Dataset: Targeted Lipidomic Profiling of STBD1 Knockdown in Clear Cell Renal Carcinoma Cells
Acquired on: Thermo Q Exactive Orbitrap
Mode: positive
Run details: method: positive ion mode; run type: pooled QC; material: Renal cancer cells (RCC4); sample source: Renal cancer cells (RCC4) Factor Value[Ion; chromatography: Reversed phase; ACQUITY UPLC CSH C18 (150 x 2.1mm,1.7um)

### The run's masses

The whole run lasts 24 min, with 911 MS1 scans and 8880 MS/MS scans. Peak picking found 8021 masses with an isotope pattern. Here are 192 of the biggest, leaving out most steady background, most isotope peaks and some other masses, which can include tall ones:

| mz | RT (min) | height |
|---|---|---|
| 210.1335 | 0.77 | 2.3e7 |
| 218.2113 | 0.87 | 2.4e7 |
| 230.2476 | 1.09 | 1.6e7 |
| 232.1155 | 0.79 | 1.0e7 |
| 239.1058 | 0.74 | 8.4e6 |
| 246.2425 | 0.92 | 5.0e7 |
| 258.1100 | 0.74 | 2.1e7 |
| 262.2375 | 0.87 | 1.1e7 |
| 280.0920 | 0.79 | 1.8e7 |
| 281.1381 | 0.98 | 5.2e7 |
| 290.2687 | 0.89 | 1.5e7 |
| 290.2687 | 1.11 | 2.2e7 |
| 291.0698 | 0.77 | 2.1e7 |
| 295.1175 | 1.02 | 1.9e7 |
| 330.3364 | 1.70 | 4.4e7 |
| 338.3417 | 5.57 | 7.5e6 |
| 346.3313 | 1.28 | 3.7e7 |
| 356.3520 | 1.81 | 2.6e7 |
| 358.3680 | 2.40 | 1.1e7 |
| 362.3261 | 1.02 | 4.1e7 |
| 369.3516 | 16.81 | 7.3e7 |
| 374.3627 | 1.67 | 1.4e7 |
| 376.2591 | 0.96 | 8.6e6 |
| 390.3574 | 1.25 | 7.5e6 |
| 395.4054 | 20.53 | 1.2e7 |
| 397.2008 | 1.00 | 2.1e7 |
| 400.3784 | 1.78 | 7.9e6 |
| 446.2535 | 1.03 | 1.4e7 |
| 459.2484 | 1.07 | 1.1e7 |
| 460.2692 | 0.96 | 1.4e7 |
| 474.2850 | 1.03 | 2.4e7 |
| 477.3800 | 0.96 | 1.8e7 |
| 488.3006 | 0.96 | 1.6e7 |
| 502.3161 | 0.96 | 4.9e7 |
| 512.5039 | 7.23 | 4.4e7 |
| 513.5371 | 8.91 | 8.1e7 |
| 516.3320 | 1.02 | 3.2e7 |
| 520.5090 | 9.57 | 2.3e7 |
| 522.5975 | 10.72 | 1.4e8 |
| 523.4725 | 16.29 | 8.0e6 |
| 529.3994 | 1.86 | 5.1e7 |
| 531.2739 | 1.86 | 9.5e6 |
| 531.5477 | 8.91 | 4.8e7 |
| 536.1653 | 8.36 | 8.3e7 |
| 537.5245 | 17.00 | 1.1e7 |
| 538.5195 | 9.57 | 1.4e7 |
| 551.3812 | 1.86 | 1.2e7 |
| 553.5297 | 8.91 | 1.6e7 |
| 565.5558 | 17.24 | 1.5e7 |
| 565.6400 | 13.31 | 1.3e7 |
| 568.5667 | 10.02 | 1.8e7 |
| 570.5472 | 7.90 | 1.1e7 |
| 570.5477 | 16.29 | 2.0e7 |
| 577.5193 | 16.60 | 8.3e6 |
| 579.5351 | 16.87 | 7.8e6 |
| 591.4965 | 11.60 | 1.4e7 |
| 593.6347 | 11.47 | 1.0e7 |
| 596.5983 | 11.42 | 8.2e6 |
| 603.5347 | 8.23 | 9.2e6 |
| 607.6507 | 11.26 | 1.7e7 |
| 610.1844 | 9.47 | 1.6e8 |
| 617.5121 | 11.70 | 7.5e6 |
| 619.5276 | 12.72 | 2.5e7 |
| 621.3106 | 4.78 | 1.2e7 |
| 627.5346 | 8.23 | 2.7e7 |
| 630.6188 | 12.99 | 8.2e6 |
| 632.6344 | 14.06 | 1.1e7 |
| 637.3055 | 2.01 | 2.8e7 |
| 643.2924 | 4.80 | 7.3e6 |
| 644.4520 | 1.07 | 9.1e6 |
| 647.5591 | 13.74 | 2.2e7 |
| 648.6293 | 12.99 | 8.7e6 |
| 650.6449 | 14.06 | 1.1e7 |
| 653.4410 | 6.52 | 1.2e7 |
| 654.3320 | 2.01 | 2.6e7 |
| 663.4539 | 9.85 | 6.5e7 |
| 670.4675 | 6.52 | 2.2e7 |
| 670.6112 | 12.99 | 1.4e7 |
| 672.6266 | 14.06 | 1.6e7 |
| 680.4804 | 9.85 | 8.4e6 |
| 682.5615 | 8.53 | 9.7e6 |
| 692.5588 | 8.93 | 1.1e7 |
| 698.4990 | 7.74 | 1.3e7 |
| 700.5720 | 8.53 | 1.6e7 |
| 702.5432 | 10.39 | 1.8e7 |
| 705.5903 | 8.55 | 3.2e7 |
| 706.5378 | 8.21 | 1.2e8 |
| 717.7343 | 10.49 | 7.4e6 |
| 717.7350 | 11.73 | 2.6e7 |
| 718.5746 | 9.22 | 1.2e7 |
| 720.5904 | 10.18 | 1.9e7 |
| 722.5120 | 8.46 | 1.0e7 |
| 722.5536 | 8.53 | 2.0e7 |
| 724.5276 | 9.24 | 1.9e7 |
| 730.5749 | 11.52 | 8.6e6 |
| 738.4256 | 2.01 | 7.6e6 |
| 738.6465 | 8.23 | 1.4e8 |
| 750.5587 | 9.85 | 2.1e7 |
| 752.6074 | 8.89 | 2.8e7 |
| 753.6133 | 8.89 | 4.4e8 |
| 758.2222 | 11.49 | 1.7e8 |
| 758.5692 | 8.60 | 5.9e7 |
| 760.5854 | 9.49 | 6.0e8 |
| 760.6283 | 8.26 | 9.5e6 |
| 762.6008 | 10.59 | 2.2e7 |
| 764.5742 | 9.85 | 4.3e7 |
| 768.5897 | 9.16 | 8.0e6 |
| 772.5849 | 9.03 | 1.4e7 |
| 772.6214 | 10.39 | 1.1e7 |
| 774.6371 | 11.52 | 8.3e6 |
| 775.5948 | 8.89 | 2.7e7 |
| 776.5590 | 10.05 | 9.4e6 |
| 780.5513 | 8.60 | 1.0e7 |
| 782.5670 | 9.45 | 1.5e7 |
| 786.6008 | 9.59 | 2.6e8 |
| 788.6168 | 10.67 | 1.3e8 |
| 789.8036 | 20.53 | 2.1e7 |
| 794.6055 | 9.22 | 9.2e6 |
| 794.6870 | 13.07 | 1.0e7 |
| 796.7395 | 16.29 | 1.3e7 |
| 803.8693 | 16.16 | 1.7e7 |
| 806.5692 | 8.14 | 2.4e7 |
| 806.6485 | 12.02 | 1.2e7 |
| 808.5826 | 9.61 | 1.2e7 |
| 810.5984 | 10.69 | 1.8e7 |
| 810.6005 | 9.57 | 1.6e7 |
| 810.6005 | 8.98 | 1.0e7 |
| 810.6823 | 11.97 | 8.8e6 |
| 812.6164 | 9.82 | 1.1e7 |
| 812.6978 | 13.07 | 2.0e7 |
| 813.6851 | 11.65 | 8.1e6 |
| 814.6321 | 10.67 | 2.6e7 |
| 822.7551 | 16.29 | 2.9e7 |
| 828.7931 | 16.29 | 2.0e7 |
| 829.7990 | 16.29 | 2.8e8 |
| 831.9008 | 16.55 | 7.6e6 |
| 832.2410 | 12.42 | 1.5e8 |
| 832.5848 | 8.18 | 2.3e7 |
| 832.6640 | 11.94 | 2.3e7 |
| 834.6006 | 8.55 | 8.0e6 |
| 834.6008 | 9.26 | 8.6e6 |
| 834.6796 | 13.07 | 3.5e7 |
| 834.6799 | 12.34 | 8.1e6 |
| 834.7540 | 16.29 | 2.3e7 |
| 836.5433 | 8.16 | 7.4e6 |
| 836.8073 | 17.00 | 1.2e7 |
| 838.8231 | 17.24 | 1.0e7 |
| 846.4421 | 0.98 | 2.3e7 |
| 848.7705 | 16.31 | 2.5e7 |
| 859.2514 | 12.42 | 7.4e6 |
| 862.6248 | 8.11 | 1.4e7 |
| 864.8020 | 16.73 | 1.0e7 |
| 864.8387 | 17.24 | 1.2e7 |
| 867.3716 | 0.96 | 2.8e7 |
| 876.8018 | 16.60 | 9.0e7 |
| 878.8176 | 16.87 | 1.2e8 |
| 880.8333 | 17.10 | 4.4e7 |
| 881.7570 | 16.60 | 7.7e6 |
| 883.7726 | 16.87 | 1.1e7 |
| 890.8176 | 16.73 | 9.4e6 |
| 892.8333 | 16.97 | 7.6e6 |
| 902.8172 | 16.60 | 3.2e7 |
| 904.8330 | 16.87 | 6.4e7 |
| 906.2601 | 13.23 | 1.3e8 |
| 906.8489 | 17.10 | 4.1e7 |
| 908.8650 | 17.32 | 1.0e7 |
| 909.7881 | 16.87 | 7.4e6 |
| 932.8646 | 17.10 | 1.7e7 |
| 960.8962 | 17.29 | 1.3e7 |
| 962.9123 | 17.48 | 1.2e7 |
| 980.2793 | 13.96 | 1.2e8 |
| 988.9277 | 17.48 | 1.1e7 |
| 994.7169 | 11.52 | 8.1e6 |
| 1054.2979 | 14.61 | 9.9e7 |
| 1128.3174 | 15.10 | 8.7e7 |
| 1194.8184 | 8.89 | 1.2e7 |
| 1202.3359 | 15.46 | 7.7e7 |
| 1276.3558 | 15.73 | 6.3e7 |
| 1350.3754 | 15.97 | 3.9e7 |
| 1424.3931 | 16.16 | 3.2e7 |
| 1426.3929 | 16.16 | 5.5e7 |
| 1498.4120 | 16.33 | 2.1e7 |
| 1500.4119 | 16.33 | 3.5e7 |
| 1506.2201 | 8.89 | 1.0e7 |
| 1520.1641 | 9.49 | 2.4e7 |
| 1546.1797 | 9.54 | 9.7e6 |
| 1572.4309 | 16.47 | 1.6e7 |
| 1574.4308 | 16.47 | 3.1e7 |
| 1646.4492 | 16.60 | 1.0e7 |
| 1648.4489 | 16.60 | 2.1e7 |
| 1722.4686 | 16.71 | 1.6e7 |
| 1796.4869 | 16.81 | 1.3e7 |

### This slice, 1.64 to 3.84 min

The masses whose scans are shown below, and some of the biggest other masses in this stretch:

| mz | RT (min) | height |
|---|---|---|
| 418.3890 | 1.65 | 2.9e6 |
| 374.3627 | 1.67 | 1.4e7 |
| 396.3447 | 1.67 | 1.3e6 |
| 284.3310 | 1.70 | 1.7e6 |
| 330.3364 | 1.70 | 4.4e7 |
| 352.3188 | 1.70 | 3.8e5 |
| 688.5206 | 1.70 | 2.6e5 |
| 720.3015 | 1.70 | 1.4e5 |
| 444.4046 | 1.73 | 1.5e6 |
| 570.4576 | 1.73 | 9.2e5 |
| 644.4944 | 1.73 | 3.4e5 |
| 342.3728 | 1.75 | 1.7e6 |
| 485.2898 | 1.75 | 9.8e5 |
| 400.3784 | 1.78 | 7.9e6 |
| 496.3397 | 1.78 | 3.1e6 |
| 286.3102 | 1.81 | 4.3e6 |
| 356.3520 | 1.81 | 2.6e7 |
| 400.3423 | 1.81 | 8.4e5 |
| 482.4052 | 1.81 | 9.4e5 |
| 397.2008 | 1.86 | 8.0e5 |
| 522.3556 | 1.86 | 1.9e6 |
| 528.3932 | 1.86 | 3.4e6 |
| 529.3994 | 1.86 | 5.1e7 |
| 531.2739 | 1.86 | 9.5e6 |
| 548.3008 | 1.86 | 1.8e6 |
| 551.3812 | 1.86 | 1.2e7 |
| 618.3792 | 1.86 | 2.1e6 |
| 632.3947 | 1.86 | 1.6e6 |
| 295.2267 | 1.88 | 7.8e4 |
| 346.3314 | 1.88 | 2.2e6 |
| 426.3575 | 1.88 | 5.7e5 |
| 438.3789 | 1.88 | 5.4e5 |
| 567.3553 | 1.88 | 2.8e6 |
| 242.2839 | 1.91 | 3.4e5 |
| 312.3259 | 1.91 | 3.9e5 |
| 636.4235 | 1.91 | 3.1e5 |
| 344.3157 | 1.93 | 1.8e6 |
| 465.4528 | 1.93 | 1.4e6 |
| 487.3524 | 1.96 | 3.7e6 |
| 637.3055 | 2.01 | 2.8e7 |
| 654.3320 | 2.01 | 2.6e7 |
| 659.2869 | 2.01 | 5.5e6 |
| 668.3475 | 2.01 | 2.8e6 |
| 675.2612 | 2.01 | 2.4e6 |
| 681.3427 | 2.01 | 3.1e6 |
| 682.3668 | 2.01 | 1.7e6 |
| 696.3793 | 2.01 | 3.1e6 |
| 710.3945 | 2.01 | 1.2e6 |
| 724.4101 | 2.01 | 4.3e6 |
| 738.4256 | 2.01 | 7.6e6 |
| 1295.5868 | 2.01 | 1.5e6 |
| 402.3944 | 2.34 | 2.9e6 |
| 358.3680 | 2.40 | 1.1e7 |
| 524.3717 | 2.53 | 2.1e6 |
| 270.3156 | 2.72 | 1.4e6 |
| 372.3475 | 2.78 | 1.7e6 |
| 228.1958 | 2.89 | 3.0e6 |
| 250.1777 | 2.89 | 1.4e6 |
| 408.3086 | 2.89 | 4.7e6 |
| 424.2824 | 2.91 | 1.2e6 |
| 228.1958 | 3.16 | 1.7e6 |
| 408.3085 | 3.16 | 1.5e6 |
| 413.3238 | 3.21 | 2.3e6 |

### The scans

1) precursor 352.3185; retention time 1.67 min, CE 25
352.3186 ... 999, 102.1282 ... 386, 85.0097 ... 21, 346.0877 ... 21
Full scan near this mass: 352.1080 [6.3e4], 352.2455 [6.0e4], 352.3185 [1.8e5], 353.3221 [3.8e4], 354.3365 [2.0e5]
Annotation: Composition C20H43NNaO2+; not identified further. This ion alone may not settle the call. Confidence 0.98.
Peak assignments:
- 352.3186 = C20H43NNaO2+ (precursor)
- 102.1282 = C6H16N+

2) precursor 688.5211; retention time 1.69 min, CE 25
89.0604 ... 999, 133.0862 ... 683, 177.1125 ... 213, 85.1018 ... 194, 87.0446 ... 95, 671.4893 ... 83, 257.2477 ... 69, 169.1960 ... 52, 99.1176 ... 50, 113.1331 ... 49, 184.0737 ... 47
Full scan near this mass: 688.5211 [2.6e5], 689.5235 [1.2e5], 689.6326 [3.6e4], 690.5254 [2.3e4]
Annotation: C34H74NO12+; most likely C34H70O12 as [M+NH4]+. No structure assigned. Confidence 0.97. Class: Organooxygen compounds.
Structure candidates for C34H70O12 [M+NH4]+, most likely first:
- CCCCCCCCCCCCOCCOCCOCCOCCOCCOCCOCCOCCOCCOCCOCCO, p=0.46
- CCCCCCCCCCOCC(C)OCC(C)OCCOCCOCCOCCOCCOCCOCCOCCOCCO (in silico), p=0.06
- none of these, p=0.48
Peak assignments:
- 177.1125 = C8H17O4+
- 169.1960 = C12H25+
- 133.0862 = C6H13O3+
- 113.1331 = C8H17+
- 99.1176 = C7H15+
- 89.0604 = C4H9O2+
- 87.0446 = C4H7O2+
- 85.1018 = C6H13+

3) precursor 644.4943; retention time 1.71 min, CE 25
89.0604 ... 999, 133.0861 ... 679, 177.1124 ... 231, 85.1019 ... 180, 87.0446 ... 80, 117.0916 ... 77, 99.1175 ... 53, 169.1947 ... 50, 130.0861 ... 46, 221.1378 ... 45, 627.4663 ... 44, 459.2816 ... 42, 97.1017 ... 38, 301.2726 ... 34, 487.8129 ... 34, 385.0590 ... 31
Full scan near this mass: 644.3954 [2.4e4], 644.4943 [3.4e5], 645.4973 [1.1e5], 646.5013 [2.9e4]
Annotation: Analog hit: Polidocanol | CCCCCCCCCCCCOCCOCCOCCOCCOCCOCCOCCOCCOCCO | [M+NH4]+ | delta +44.0262 | +C2H4O. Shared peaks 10, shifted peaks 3. So [M+NH4]+ of C32H66O11. The scaffold is a hypothesis.
Peak assignments:
- 459.2816 = C20H43O11+
- 177.1124 = C8H17O4+
- 133.0861 = C6H13O3+
- 117.0916 = C6H13O2+
- 99.1175 = C7H15+
- 97.1017 = C7H13+
- 89.0604 = C4H9O2+
- 87.0446 = C4H7O2+
- 85.1019 = C6H13+

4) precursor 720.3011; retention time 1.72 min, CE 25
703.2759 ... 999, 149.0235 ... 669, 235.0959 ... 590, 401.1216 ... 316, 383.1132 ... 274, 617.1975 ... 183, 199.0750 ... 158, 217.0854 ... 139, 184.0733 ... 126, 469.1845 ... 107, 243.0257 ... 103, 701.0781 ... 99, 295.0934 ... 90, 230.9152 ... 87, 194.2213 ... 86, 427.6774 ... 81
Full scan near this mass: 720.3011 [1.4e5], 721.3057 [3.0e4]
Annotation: Neutral losses: NH3 to 703.2759. Candidate ion formulas, none certain: C31H50N3O14S+ 0.12. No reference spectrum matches.

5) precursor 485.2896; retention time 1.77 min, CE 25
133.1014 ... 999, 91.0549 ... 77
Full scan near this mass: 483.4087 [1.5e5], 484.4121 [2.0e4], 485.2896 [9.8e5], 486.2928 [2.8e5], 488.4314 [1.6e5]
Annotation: C29H40O6, [M+H]+: CCCc1ccc(C2OC(C(O)CO)C3OC(c4ccc(CCC)cc4)OC(CCC)C3O2)cc1 or an isomer (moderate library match). Belongs to Benzene and substituted derivatives.
Peak assignments:
- 133.1014 = C10H13+
- 91.0549 = C7H7+

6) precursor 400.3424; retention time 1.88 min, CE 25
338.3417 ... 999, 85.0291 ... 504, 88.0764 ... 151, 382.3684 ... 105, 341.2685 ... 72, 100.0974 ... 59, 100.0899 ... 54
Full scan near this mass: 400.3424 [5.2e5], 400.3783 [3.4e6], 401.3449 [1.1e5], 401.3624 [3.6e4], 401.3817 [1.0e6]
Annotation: Fragments with one fitting formula: 88.0764 C4H10NO+, 85.0291 C4H5O2+. Formula: undetermined. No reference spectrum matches. The spectrum may be mixed.

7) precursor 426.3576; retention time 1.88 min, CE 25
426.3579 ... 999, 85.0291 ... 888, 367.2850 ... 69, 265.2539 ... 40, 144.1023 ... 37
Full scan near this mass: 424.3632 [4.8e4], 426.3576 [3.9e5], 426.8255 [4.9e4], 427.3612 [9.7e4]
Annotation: Composition C25H48NO4+; not identified further. Confidence 1.00. Class: Fatty Acyls.
Peak assignments:
- 426.3579 = C25H48NO4+ (precursor)
- 367.2850 = C22H39O4+ (C3H9N lost)
- 265.2539 = C18H33O+
- 144.1023 = C7H14NO2+
- 85.0291 = C4H5O2+

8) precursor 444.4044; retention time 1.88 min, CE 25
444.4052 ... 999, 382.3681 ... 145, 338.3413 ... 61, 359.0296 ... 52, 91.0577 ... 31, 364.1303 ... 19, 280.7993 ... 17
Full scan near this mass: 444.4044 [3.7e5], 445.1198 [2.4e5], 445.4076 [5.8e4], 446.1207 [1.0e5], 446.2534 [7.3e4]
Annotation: Composition C26H54NO4+; not identified further. A better scan would help confirm this.

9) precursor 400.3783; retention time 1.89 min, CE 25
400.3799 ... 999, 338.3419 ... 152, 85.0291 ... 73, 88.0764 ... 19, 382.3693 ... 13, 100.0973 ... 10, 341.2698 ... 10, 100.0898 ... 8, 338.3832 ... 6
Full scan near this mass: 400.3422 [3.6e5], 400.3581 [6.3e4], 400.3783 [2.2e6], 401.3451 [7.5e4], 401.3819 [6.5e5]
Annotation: Composition C24H50NO3+; not identified further.

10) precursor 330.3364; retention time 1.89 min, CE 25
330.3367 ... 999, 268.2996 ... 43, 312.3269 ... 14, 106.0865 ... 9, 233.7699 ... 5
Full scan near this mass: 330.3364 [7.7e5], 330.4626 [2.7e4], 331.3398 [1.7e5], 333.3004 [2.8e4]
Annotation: Composition C20H44NO2+; not identified further. A better scan would help confirm this.

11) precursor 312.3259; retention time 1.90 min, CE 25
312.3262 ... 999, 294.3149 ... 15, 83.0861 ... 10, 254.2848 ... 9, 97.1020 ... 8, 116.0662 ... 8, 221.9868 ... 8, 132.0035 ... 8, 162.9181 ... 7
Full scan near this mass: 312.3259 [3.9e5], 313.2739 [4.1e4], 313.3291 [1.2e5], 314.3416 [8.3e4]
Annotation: Composition C20H42NO+; not identified further. A better scan would help confirm this.

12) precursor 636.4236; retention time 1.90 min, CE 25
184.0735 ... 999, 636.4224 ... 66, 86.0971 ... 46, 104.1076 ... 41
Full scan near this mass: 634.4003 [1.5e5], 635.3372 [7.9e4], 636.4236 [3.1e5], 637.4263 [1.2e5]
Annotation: C32H63NO9P+; most likely C32H62NO9P as [M+H]+. No structure assigned. Confidence 0.85. Class: Glycerophospholipids.
Peak assignments:
- 636.4224 = C32H63NO9P+ (precursor)
- 184.0735 = C5H15NO4P+
- 104.1076 = C5H14NO+
- 86.0971 = C5H12N+

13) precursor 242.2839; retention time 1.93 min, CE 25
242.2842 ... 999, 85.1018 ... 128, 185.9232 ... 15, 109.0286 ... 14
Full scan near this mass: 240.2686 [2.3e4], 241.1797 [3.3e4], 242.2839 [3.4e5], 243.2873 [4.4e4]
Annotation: Composition C16H36N+; not identified further. Confidence 1.00. Class: Organonitrogen compounds.
Peak assignments:
- 242.2842 = C16H36N+ (precursor)
- 85.1018 = C6H13+

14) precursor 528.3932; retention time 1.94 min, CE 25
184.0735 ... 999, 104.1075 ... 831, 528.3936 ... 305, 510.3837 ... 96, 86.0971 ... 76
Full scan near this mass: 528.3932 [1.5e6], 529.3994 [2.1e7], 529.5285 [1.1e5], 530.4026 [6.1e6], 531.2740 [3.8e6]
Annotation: Fragments with one fitting formula: 104.1075 C5H14NO+, 86.0971 C5H12N+. Formula: undetermined. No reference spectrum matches.

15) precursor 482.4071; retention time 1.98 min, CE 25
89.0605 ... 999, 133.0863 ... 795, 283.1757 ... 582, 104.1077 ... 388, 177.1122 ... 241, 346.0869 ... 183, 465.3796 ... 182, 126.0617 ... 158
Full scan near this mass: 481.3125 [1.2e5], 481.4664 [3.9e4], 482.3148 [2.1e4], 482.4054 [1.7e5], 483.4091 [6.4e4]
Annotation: Tentative composition C25H56NO7+. Confidence 0.76.
Peak assignments:
- 465.3796 = C25H53O7+ (NH3 lost)
- 283.1757 = C12H27O7+

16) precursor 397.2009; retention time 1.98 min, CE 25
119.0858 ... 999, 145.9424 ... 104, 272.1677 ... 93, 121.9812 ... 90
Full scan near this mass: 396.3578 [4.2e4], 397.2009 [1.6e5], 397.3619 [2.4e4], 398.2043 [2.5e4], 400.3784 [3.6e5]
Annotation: Composition C24H29O5+; not identified further. A better scan would help confirm this. Confidence 0.94.
Structure candidates for C24H30O6 [M+H-H2O]+, most likely first:
- Dimethyldibenzylidene sorbitol, Cc1ccc(C2OC3COC(c4ccc(C)c(C)c4)OC3C(C(O)CO)O2)cc1C, p=0.17
- Cc1ccc(C)c(C2OC3COC(c4cc(C)ccc4C)OC3C(C(O)CO)O2)c1, p=0.06
- none of these, p=0.77
Peak assignments:
- 119.0858 = C9H11+

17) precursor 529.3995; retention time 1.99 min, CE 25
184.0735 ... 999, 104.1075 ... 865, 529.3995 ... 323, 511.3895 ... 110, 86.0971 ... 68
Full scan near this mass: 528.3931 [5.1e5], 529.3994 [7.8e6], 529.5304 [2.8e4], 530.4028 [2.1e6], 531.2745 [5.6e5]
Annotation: Fragments with one fitting formula: 104.1075 C5H14NO+, 86.0971 C5H12N+. Candidate ion formulas, none certain: C25H58N2O7P+ 0.21. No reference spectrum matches.

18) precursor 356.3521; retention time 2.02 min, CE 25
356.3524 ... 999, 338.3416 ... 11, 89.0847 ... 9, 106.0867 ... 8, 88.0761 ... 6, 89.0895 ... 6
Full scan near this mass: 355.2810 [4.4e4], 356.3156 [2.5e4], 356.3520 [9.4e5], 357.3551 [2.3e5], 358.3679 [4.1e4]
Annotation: Tentative composition C22H46NO2+. Confidence 0.58.
Structure candidates, most likely first:
- n-oleyldiethanolamine, CCCCCCCCC=CCCCCCCCCN(CCO)CCO as [M+H]+, p=0.14
- 16-cyclohexylhexadecanoic acid, O=C(O)CCCCCCCCCCCCCCCC1CCCCC1 as [M+NH4]+, p=0.05
- none of these, p=0.81
Peak assignments:
- 356.3524 = C22H46NO2+ (precursor)
- 106.0867 = C4H12NO2+
- 88.0761 = C4H10NO+

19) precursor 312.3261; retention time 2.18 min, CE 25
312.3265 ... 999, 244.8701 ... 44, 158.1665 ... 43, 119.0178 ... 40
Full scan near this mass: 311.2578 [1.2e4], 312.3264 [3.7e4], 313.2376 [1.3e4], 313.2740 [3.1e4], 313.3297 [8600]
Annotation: Tentative composition C20H42NO+. A better scan would help confirm this.

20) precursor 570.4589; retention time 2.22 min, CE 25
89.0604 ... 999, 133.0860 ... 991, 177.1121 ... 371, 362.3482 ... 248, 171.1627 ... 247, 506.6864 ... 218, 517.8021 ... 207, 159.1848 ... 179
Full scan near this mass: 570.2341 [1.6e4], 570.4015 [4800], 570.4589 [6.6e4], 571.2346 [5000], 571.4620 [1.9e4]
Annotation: Tentative composition C29H64NO9+. Confidence 0.87. Class: Organooxygen compounds.
Peak assignments:
- 177.1121 = C8H17O4+
- 133.0860 = C6H13O3+
- 89.0604 = C4H9O2+

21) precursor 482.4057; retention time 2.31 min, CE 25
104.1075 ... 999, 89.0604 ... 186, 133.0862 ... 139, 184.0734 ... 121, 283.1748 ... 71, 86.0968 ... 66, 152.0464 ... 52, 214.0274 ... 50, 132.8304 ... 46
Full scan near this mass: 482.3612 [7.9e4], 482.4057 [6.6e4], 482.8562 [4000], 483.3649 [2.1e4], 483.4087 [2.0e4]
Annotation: Tentative composition C25H56NO7+. Confidence 0.75. The spectrum may be mixed.

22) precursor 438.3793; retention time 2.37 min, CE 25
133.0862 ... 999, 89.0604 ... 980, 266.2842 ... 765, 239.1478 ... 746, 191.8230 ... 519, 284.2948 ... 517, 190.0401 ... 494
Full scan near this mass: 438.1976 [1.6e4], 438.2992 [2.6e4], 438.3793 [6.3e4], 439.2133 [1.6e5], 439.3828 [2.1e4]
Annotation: Tentative composition C23H52NO6+. This spectrum alone may not be enough to confirm it.

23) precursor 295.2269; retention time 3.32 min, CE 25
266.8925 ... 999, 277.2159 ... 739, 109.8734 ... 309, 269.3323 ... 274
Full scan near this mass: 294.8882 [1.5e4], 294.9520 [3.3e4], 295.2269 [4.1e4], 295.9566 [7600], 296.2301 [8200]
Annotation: Tentative composition C18H31O3+. A better scan would help confirm this. Much of the strong signal is not assigned to this ion. The spectrum may be mixed.

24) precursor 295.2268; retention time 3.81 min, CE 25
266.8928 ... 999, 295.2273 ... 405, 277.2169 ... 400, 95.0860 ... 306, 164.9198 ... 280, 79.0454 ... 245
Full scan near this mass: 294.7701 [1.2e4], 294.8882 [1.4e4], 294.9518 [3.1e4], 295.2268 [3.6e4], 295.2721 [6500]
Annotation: Tentative composition C18H31O3+. Much of the strong signal is not assigned to this ion. The spectrum may be mixed.

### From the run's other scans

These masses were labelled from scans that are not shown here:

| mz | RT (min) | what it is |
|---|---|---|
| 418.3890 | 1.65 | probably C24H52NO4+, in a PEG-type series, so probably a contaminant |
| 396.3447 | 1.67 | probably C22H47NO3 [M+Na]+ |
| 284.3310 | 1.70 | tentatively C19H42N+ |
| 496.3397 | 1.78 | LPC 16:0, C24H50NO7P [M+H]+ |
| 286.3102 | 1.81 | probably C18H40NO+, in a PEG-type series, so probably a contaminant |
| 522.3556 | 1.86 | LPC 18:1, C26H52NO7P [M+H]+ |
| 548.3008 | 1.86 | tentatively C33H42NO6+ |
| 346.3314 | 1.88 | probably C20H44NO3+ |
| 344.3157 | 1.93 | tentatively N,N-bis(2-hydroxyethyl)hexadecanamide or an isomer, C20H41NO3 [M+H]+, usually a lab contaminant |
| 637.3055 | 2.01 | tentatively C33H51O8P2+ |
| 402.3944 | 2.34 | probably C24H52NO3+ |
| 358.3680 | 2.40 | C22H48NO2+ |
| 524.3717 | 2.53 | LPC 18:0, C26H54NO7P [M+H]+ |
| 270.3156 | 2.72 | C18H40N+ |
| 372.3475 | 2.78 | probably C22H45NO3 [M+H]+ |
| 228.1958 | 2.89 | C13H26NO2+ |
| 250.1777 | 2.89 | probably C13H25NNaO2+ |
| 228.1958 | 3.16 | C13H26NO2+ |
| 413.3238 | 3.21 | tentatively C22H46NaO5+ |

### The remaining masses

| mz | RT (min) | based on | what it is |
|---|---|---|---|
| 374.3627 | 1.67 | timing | probably [M+H]+ of the molecule that gives 396.3447 (C22H47NO3) |
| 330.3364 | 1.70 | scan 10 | probably C20H44NO2+, in a PEG-type series, so probably a contaminant |
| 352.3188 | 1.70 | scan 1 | probably C20H43NNaO2+ |
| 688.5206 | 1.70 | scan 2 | probably C34H70O12 [M+NH4]+ |
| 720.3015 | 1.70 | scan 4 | unassigned |
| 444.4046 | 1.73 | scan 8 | probably C26H54NO4+ |
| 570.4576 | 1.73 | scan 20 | tentatively C29H64NO9+ |
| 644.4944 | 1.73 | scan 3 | probably C32H66O11 [M+NH4]+ |
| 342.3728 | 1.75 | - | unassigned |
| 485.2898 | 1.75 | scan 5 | tentatively CCCc1ccc(C2OC(C(O)CO)C3OC(c4ccc(CCC)cc4)OC(CCC)C3O2)cc1 or an isomer, C29H40O6 [M+H]+ |
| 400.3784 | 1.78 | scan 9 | probably C24H50NO3+ |
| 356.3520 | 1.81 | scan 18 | tentatively C22H46NO2+ |
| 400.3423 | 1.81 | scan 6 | unassigned |
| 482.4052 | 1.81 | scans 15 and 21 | tentatively C25H56NO7+ |
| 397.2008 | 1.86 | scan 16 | probably C24H29O5+ |
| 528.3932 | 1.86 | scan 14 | unassigned |
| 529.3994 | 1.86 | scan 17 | unassigned |
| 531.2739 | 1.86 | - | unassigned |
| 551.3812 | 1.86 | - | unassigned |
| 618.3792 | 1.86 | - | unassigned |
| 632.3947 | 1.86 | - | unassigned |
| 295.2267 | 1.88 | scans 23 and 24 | tentatively C18H31O3+ (the spectrum may be mixed) |
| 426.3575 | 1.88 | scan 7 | C25H48NO4+ |
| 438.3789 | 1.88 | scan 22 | tentatively C23H52NO6+ |
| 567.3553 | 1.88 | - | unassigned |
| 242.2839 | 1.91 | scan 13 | C16H36N+ |
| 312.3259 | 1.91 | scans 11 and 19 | probably C20H42NO+ |
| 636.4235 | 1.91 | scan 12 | probably C32H62NO9P [M+H]+ |
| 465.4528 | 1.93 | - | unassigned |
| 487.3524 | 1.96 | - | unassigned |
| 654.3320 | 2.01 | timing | probably [M+NH4]+ of the molecule that gives 637.3055 (tentatively C33H50O8P2) |
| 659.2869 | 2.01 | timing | probably [M+Na]+ of the molecule that gives 637.3055 (tentatively C33H50O8P2) |
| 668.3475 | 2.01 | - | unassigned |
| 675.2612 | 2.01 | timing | probably [M+K]+ of the molecule that gives 637.3055 (tentatively C33H50O8P2) |
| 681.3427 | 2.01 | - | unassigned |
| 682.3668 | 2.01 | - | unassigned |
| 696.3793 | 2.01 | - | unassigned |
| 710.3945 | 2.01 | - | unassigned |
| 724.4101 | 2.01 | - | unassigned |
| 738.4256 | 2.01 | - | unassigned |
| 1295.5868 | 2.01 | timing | probably [2M+Na]+ of the molecule that gives 637.3055 (tentatively C33H50O8P2) |
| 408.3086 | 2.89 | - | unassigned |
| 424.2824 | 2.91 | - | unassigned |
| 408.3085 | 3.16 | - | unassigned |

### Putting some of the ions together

- At 1.67 min, 2 masses probably come from one molecule, C22H47NO3: 396.3447 [M+Na]+ and 374.3627 [M+H]+.
- At 2.01 min, 5 masses probably come from one molecule, C33H50O8P2: 637.3055 [M+H]+, 659.2869 [M+Na]+, 654.3320 [M+NH4]+, 675.2612 [M+K]+ and 1295.5868 [2M+Na]+.